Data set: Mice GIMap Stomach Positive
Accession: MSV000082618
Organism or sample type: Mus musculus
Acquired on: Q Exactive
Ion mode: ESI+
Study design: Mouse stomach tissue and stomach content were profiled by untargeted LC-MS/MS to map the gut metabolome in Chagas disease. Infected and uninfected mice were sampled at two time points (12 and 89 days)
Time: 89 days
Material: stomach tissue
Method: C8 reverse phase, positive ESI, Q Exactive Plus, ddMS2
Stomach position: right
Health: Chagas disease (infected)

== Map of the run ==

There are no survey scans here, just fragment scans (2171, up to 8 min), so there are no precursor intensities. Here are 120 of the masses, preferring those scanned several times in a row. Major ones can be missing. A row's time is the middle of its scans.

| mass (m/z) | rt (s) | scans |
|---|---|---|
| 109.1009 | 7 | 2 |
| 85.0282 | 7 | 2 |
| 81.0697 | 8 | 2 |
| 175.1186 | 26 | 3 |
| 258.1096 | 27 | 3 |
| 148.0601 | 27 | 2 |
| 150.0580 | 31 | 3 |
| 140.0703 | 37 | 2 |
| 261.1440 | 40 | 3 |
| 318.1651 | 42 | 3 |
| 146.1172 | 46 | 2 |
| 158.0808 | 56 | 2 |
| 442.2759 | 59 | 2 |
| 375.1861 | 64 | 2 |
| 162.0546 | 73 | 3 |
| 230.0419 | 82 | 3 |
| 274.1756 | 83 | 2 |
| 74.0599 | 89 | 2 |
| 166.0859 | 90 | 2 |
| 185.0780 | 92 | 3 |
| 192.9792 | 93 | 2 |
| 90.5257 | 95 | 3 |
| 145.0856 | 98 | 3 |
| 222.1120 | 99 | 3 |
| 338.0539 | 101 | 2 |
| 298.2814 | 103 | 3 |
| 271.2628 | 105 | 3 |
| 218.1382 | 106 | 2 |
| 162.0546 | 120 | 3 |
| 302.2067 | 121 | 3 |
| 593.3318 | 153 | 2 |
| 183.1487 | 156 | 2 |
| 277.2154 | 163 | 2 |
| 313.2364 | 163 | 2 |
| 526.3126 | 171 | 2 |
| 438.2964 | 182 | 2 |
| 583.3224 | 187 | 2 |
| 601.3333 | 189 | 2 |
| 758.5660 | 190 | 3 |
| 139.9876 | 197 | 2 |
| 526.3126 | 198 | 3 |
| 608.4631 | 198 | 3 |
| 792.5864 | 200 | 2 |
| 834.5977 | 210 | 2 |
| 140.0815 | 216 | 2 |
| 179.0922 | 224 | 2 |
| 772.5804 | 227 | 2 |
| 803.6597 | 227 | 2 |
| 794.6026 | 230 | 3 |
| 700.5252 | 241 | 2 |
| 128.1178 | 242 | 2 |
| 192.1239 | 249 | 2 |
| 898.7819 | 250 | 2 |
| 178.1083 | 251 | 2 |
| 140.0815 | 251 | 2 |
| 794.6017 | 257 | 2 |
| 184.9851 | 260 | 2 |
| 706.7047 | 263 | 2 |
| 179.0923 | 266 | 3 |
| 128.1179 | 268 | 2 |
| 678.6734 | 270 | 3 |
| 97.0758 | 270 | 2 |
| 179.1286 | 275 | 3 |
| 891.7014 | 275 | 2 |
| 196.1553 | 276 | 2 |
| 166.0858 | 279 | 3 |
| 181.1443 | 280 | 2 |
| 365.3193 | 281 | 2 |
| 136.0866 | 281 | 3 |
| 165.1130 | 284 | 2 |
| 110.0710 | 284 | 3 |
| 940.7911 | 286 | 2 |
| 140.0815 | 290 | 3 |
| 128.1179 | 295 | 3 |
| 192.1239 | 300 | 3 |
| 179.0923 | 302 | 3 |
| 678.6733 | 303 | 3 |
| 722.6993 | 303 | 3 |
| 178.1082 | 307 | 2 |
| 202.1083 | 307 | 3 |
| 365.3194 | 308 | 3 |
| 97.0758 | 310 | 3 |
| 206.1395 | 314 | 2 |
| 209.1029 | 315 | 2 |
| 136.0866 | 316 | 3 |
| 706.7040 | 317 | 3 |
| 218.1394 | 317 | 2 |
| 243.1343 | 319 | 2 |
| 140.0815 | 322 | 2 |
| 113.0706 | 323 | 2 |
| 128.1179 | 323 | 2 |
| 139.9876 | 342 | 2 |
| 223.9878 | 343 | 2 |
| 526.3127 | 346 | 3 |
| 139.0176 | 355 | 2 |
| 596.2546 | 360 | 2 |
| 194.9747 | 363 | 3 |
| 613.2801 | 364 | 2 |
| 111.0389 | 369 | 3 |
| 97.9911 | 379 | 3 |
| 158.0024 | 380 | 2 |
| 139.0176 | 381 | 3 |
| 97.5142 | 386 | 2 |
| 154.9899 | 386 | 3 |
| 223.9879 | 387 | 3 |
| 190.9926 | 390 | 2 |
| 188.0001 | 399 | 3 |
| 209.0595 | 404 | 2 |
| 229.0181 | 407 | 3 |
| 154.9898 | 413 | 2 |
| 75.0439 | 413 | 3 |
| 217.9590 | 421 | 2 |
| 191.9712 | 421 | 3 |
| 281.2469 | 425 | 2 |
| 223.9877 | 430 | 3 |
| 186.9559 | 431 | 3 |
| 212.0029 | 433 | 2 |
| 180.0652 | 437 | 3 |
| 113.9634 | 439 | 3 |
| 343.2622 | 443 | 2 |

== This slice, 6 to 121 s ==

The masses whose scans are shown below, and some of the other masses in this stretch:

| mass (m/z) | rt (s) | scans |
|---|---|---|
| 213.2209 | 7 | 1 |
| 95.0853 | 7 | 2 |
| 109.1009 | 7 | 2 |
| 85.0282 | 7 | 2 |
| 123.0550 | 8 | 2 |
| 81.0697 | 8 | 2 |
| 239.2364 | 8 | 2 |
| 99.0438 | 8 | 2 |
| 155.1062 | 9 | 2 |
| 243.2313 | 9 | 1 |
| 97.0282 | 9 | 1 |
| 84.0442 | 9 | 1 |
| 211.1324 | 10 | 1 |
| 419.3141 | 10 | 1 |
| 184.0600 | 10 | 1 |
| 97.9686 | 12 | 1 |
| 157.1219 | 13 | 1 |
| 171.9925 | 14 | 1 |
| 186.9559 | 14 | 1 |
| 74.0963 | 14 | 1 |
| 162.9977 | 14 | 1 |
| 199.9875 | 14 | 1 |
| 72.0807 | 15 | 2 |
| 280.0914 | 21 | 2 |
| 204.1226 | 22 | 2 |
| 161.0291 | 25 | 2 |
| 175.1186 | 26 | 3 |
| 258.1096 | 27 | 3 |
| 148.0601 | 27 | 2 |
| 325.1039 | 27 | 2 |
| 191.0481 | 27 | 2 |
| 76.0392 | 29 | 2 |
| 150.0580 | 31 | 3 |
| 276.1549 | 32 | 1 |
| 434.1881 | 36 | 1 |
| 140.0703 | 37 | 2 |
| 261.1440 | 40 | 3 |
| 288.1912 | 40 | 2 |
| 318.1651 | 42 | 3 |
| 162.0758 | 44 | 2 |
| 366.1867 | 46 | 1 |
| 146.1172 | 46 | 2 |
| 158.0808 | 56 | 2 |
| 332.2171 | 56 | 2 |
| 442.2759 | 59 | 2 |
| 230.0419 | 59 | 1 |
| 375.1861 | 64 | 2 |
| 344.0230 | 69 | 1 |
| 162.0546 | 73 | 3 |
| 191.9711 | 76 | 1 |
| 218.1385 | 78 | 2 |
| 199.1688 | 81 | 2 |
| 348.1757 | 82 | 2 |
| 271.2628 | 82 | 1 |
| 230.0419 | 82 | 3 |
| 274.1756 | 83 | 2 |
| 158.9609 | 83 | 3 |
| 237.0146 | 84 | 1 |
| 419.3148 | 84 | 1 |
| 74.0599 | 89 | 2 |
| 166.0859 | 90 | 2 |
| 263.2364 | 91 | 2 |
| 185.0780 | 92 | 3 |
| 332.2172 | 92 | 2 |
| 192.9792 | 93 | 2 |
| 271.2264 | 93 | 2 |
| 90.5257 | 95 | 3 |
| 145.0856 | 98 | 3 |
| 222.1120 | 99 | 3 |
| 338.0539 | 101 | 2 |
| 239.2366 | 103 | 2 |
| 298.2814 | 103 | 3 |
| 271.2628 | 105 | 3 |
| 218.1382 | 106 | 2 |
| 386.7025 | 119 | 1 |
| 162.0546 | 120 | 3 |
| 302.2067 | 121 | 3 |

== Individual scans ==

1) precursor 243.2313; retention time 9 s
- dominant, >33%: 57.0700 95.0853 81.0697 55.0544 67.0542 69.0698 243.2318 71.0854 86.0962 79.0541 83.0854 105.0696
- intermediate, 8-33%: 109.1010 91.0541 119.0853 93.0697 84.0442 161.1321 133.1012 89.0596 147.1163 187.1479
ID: By mass alone: 89.0596 C4H9O2+, 83.0854 C6H11+, 71.0854 C5H11+, 69.0698 C5H9+, 57.0700 C4H9+, 55.0544 C4H7+. No formula scored well. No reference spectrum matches.

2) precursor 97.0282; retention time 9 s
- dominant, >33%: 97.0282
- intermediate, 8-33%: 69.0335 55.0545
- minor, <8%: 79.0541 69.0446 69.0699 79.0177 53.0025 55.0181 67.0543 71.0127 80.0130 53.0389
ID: C5H5O2+; most likely C5H4O2 as [M+H]+. No structure assigned.

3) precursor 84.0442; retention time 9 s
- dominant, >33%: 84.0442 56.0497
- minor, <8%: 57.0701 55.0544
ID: C4H6NO+; most likely C4H5NO as [M+H]+. No structure assigned.
Peaks: 84.0442 precursor | 56.0497 C3H6N+ loss of CO

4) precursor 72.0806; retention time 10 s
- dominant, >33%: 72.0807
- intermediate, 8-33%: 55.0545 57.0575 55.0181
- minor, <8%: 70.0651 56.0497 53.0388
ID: C4H10N+; most likely C4H9N as [M+H]+. No structure assigned.
Peaks: 72.0807 precursor | 56.0497 C3H6N+ loss of CH4 | 55.0545 C4H7+ loss of NH3
Chance of each structure: Pyrrolidine, C1CCNC1 as [M+H]+ (42%) | 1-amino-2-methylpropan-2-ol, CC(C)(O)CN as [M+H-H2O]+ (5%) | none of these (53%)

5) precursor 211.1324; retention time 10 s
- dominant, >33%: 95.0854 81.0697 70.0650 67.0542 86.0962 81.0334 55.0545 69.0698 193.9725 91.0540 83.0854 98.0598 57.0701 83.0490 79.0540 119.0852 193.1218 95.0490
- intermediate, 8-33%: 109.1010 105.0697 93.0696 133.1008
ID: Precursor loses H2O to 193.1218. By mass alone: 133.1008 C10H13+, 119.0852 C9H11+, 109.1010 C8H13+, 105.0697 C8H9+, 95.0854 C7H11+, 95.0490 C6H7O+, 93.0696 C7H9+, 91.0540 C7H7+, 86.0962 C5H12N+, 83.0854 C6H11+, 83.0490 C5H7O+, 81.0697 C6H9+, 81.0334 C5H5O+, 79.0540 C6H7+, 69.0698 C5H9+, 67.0542 C5H7+, 57.0701 C4H9+, 55.0545 C4H7+. No formula scored well. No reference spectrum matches.

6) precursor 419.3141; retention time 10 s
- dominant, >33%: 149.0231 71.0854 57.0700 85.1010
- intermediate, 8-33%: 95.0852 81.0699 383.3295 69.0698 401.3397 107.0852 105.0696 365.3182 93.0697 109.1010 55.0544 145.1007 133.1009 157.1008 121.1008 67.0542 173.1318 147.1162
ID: [M+H]+ of C26H42O4; probably Diisononyl phthalate, CC(C)CCCCCCOC(=O)c1ccccc1C(=O)OCCCCCCC(C)C or a near isomer.
Peaks: 173.1318 C13H17+ | 157.1008 C12H13+ | 149.0231 C8H5O3+ | 147.1162 C11H15+ | 145.1007 C11H13+ | 133.1009 C10H13+ | 121.1008 C9H13+ | 109.1010 C8H13+ | 107.0852 C8H11+ | 105.0696 C8H9+ | 95.0852 C7H11+ | 93.0697 C7H9+ | 85.1010 C6H13+ | 81.0699 C6H9+ | 71.0854 C5H11+ | 69.0698 C5H9+ | 67.0542 C5H7+ | 57.0700 C4H9+ | 55.0544 C4H7+
Chance of each structure for C26H42O4 [M+H]+: Diisononyl phthalate, CC(C)CCCCCCOC(=O)c1ccccc1C(=O)OCCCCCCC(C)C (45%) | Maxacalcitol, C=C1C(=CC=C2CCCC3(C)C2CCC3C(C)OCCC(C)(C)O)CC(O)CC1O (9%) | bis(2,3-dimethylheptan-2-yl) benzene-1,2-dicarboxylate, CCCCC(C)C(C)(C)OC(=O)c1ccccc1C(=O)OC(C)(C)C(C)CCCC (4%) | none of these (42%)

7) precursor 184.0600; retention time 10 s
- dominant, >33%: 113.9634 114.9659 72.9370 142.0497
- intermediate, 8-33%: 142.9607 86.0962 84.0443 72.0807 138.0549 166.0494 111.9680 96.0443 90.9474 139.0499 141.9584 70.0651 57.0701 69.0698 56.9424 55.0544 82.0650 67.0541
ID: Ion formula C8H10NO4+; adduct and structure open. A better scan would help confirm this.

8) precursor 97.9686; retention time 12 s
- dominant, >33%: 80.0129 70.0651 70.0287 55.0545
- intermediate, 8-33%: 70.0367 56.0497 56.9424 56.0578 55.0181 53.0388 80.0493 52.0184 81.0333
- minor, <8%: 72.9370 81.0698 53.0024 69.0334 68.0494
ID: No formula scored well. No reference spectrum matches.

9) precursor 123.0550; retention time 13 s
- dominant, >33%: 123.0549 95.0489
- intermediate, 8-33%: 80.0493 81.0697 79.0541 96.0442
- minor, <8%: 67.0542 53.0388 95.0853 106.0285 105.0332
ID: Ion formula C6H7N2O+; adduct and structure open.

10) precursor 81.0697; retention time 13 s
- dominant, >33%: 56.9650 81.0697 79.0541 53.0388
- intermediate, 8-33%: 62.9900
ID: Ion formula C6H9+; adduct and structure open. A better scan would help confirm this.

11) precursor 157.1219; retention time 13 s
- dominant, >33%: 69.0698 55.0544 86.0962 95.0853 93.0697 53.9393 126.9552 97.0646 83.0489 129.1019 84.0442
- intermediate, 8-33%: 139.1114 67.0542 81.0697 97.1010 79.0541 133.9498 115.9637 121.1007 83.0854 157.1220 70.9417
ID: Precursor loses H2O to 139.1114, 2 H2O to 121.1007, C2H4O2 to 97.1010. By mass alone: 139.1114 C9H15O+, 129.1019 C6H13N2O+, 97.1010 C7H13+, 97.0646 C6H9O+, 95.0853 C7H11+, 86.0962 C5H12N+, 84.0442 C4H6NO+, 83.0854 C6H11+, 83.0489 C5H7O+, 81.0697 C6H9+, 69.0698 C5H9+, 67.0542 C5H7+, 55.0544 C4H7+. No formula scored well. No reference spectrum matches.

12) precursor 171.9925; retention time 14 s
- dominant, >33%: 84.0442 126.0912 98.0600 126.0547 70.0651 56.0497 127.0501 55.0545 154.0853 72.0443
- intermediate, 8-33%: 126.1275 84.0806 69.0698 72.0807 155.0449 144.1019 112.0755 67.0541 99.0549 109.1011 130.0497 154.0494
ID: No formula scored well. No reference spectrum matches.

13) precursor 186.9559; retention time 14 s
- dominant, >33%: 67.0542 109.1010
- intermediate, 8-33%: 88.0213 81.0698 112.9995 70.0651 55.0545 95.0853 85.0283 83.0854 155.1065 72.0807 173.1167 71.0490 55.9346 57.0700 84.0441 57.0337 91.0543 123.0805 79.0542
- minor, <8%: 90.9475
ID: No formula scored well. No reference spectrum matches.

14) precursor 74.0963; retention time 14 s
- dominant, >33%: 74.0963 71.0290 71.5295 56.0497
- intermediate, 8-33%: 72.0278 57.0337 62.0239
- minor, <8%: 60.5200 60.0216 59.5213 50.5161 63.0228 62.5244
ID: Ion formula probably C4H12N+. Much of the strong signal is not assigned to this ion.

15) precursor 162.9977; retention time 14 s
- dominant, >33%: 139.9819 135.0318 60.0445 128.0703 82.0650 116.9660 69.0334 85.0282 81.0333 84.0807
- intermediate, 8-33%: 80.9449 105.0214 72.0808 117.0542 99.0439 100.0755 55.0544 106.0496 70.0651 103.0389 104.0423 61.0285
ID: Reads as inorganic or metal-containing ion. A better scan would help confirm this.

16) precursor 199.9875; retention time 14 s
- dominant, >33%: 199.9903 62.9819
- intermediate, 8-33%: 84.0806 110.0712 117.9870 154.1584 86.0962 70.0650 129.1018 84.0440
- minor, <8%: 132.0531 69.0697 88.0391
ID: No formula scored well. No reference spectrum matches.

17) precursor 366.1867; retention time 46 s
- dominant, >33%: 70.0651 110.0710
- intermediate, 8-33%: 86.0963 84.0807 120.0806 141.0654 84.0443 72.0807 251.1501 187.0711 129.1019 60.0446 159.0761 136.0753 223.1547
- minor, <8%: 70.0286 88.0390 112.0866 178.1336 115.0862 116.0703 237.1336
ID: Ion formula probably C14H28N3O8+. Another ion of the same compound would help confirm this.
Peaks: 237.1336 C10H21O6+ loss of C4H7N3O2 | 187.0711 C7H11N2O4+ loss of C7H17NO4 | 178.1336 C10H16N3+ | 159.0761 C6H11N2O3+ | 141.0654 C6H9N2O2+ | 136.0753 C8H10NO+ | 129.1019 C6H13N2O+ | 120.0806 C8H10N+ | 116.0703 C5H10NO2+ | 115.0862 C5H11N2O+ | 112.0866 C5H10N3+ | 110.0710 C5H8N3+ | 88.0390 C3H6NO2+ | 86.0963 C5H12N+ | 84.0807 C5H10N+ | 84.0443 C4H6NO+ | 72.0807 C4H10N+ | 70.0651 C4H8N+ | 70.0286 C3H4NO+ | 60.0446 C2H6NO+

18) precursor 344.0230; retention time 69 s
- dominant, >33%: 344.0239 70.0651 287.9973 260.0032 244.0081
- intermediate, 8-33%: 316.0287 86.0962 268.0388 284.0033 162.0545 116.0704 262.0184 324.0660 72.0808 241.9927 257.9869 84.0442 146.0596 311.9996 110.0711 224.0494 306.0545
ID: Precursor loses CO to 316.0287, C2H4O2 to 284.0033. Candidate ion formulas, none certain: C12H15BrN3O4+, score 0.70. If right, neutral C12H14BrN3O4, [M+H]+. Under C12H15BrN3O4+: fragment formulas: 316.0287 C11H15BrN3O3+, 287.9973 C9H11BrN3O3+, 262.0184 C8H13BrN3O2+, 260.0032 C8H11BrN3O2+, 257.9869 C8H9BrN3O2+, 244.0081 C8H11BrN3O+, 241.9927 C8H9BrN3O+, 162.0545 C9H8NO2+, 146.0596 C9H8NO+, 116.0704 C5H10NO2+, 110.0711 C5H8N3+, 86.0962 C5H12N+, 84.0442 C4H6NO+, 72.0808 C4H10N+, 70.0651 C4H8N+. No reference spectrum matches.

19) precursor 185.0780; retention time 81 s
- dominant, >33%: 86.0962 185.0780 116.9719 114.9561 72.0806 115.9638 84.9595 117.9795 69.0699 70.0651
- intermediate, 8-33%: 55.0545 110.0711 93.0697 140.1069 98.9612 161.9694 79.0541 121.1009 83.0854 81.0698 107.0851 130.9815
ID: Ion formula probably C5H9N6O2+. May be an in-source fragment. Much of the strong signal is not assigned to this ion.

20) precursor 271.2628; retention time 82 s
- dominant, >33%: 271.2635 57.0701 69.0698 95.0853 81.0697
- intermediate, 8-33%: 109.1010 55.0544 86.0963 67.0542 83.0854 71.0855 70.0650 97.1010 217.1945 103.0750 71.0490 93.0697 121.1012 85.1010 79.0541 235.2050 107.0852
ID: By mass alone: 103.0750 C5H11O2+, 97.1010 C7H13+, 85.1010 C6H13+, 83.0854 C6H11+, 71.0855 C5H11+, 71.0490 C4H7O+, 70.0650 C4H8N+, 69.0698 C5H9+, 67.0542 C5H7+, 57.0701 C4H9+, 55.0544 C4H7+. No formula scored well. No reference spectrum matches.

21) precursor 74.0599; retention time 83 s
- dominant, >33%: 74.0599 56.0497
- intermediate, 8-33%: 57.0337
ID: [M+H]+ of C3H7NO; best candidate, uncertain: Aminoacetone, CC(=O)CN.
Peaks: 74.0599 precursor | 57.0337 C3H5O+ loss of NH3 | 56.0497 C3H6N+ loss of H2O
Chance of each structure for C3H7NO [M+H]+: Aminoacetone, CC(=O)CN (52%) | none of these (48%)

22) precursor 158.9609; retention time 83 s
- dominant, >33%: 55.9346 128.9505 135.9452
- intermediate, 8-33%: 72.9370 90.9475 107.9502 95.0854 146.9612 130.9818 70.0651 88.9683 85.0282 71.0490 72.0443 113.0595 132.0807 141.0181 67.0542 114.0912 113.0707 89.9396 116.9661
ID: Reads as inorganic or metal-containing ion.

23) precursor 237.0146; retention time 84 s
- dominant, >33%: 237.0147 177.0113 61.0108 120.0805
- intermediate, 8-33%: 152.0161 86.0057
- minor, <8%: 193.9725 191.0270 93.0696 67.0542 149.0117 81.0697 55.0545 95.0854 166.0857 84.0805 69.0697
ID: [M+H]+ of C10H8N2OS2; best candidate, uncertain: 2-(4,5-dihydro-1,3-thiazol-2-yl)-1,3-benzothiazol-6-ol, Oc1ccc2nc(C3=NCCS3)sc2c1.
Peaks: 237.0147 precursor | 191.0270 C9H7N2OS+ loss of CH2S | 177.0113 C8H5N2OS+ loss of C2H4S | 152.0161 C7H6NOS+ loss of C3H3NS | 86.0057 C3H4NS+ loss of C7H5NOS | 61.0108 C2H5S+ loss of C8H4N2OS
Chance of each structure for C10H8N2OS2 [M+H]+: 2-(4,5-dihydro-1,3-thiazol-2-yl)-1,3-benzothiazol-6-ol, Oc1ccc2nc(C3=NCCS3)sc2c1 (51%) | 2-(4,5-dihydro-1,3-thiazol-2-yl)-1,2-benzothiazol-3-one, O=c1c2ccccc2sn1C1=NCCS1 (4%) | 2-(4,5-dihydro-1,3-thiazol-2-yl)-1,3-benzothiazol-4-ol, Oc1cccc2sc(C3=NCCS3)nc12 (4%) | none of these (41%)

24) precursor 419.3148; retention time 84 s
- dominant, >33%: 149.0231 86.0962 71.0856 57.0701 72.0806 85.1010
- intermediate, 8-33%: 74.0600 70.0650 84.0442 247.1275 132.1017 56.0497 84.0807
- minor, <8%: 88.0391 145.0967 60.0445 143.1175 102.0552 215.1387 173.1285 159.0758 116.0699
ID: By mass alone: 173.1285 C8H17N2O2+, 159.0758 C6H11N2O3+, 145.0967 C6H13N2O2+, 143.1175 C7H15N2O+, 132.1017 C6H14NO2+, 116.0699 C5H10NO2+, 102.0552 C4H8NO2+, 88.0391 C3H6NO2+, 86.0962 C5H12N+, 85.1010 C6H13+, 84.0807 C5H10N+, 84.0442 C4H6NO+, 74.0600 C3H8NO+, 72.0806 C4H10N+, 71.0856 C5H11+, 70.0650 C4H8N+, 60.0445 C2H6NO+, 57.0701 C4H9+, 56.0497 C3H6N+. No formula scored well. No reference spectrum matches.

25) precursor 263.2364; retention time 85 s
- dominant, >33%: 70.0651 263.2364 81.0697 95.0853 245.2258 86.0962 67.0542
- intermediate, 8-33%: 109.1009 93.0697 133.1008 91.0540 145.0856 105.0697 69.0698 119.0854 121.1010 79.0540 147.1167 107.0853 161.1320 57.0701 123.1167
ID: Precursor loses H2O to 245.2258. By mass alone: 161.1320 C12H17+, 147.1167 C11H15+, 133.1008 C10H13+, 123.1167 C9H15+, 121.1010 C9H13+, 119.0854 C9H11+, 109.1009 C8H13+, 107.0853 C8H11+, 105.0697 C8H9+, 95.0853 C7H11+, 93.0697 C7H9+, 91.0540 C7H7+, 81.0697 C6H9+, 79.0540 C6H7+, 69.0698 C5H9+, 67.0542 C5H7+, 57.0701 C4H9+. No formula scored well. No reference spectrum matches.

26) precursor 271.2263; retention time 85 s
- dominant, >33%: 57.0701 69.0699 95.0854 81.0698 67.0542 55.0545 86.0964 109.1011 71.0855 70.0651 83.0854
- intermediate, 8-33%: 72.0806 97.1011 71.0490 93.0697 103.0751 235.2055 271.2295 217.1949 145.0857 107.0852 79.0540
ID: Precursor loses 2 H2O to 235.2055, 3 H2O to 217.1949. By mass alone: 145.0857 C7H13O3+, 109.1011 C8H13+, 103.0751 C5H11O2+, 97.1011 C7H13+, 95.0854 C7H11+, 83.0854 C6H11+, 81.0698 C6H9+, 71.0855 C5H11+, 71.0490 C4H7O+, 70.0651 C4H8N+, 69.0699 C5H9+, 67.0542 C5H7+, 57.0701 C4H9+, 55.0545 C4H7+. No formula scored well. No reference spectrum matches.

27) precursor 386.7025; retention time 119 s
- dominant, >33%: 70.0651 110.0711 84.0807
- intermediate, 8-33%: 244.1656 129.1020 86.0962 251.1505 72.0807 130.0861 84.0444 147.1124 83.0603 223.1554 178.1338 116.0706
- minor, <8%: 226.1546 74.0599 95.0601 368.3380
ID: By mass alone: 147.1124 C6H15N2O2+, 130.0861 C6H12NO2+, 129.1020 C6H13N2O+, 116.0706 C5H10NO2+, 110.0711 C5H8N3+, 86.0962 C5H12N+, 84.0807 C5H10N+, 84.0444 C4H6NO+, 83.0603 C4H7N2+, 74.0599 C3H8NO+, 72.0807 C4H10N+, 70.0651 C4H8N+. No formula scored well. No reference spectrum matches.

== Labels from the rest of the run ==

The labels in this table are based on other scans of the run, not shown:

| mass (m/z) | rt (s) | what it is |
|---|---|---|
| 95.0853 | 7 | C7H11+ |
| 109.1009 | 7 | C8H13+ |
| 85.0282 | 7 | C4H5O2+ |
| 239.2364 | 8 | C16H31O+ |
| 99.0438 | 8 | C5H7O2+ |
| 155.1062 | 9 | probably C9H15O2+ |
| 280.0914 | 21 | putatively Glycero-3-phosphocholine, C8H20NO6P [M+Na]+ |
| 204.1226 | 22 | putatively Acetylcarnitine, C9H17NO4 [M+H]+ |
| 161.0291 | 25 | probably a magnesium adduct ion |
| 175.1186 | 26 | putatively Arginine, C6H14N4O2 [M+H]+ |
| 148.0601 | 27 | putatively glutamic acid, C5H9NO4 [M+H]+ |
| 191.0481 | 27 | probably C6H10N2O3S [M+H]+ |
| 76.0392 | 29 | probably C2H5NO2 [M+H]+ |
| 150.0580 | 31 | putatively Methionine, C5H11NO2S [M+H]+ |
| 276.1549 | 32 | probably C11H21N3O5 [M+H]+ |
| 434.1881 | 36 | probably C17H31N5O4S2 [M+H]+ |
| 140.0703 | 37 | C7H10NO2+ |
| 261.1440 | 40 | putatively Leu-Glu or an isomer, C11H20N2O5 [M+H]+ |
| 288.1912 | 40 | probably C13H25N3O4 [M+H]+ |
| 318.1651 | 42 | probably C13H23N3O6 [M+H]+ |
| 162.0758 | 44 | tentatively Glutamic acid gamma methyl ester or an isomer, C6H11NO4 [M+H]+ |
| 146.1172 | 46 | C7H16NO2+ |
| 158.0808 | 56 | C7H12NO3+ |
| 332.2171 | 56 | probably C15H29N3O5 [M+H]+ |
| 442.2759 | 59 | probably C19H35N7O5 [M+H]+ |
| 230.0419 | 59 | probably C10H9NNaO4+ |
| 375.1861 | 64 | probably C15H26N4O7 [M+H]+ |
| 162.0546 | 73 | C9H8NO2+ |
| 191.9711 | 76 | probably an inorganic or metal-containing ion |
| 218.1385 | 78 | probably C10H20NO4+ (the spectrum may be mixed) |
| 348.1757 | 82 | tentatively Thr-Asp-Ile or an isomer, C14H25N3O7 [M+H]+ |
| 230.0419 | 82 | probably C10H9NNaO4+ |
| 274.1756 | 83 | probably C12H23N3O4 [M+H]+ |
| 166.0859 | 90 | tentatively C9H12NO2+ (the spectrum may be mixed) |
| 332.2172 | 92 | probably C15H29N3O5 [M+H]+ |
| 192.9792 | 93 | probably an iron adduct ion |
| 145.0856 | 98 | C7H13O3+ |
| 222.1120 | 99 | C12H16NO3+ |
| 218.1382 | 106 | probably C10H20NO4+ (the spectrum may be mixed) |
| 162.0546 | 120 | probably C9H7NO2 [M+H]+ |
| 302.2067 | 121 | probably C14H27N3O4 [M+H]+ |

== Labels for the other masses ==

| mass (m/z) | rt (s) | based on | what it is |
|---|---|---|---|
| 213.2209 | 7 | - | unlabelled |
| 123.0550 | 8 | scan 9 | probably C6H7N2O+ |
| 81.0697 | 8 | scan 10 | probably C6H9+ |
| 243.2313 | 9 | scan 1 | unlabelled |
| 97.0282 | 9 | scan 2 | probably C5H4O2 [M+H]+ |
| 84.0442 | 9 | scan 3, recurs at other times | probably C4H5NO [M+H]+ (perhaps background, or a peak's tail) |
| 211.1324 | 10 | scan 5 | unlabelled |
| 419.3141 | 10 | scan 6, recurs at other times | likely Diisononyl phthalate or an isomer, C26H42O4 [M+H]+, usually a lab contaminant (perhaps background, or a peak's tail) |
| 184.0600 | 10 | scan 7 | probably C8H10NO4+ |
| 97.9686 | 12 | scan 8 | unlabelled |
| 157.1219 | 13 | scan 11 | unlabelled |
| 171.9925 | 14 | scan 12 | unlabelled |
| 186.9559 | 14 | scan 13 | unlabelled |
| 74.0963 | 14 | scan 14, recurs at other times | tentatively C4H12N+ (the spectrum may be mixed) (perhaps background, or a peak's tail) |
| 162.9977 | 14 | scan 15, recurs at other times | probably an inorganic or metal-containing ion (perhaps background, or a peak's tail) |
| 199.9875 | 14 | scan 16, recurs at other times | unlabelled (perhaps background, or a peak's tail) |
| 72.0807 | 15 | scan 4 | probably C4H9N [M+H]+ |
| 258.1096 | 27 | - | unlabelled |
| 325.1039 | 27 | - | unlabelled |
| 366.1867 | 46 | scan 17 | tentatively C14H28N3O8+ |
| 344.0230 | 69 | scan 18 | unlabelled |
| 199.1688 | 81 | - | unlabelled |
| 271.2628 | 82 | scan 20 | unlabelled |
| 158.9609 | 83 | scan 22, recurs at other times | probably an inorganic or metal-containing ion (perhaps background, or a peak's tail) |
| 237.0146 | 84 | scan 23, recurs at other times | tentatively 2-(4,5-dihydro-1,3-thiazol-2-yl)-1,3-benzothiazol-6-ol, C10H8N2OS2 [M+H]+ (perhaps background, or a peak's tail) |
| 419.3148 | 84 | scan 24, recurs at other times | unlabelled (perhaps background, or a peak's tail) |
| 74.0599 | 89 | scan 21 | tentatively Aminoacetone, C3H7NO [M+H]+ |
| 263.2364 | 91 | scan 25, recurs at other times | unlabelled (perhaps background, or a peak's tail) |
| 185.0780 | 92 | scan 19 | tentatively C5H9N6O2+ (the spectrum may be mixed) |
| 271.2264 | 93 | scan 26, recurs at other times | unlabelled (perhaps background, or a peak's tail) |
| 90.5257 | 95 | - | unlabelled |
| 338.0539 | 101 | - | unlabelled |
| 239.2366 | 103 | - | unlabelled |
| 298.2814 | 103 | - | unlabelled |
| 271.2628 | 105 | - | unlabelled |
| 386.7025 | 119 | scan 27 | unlabelled |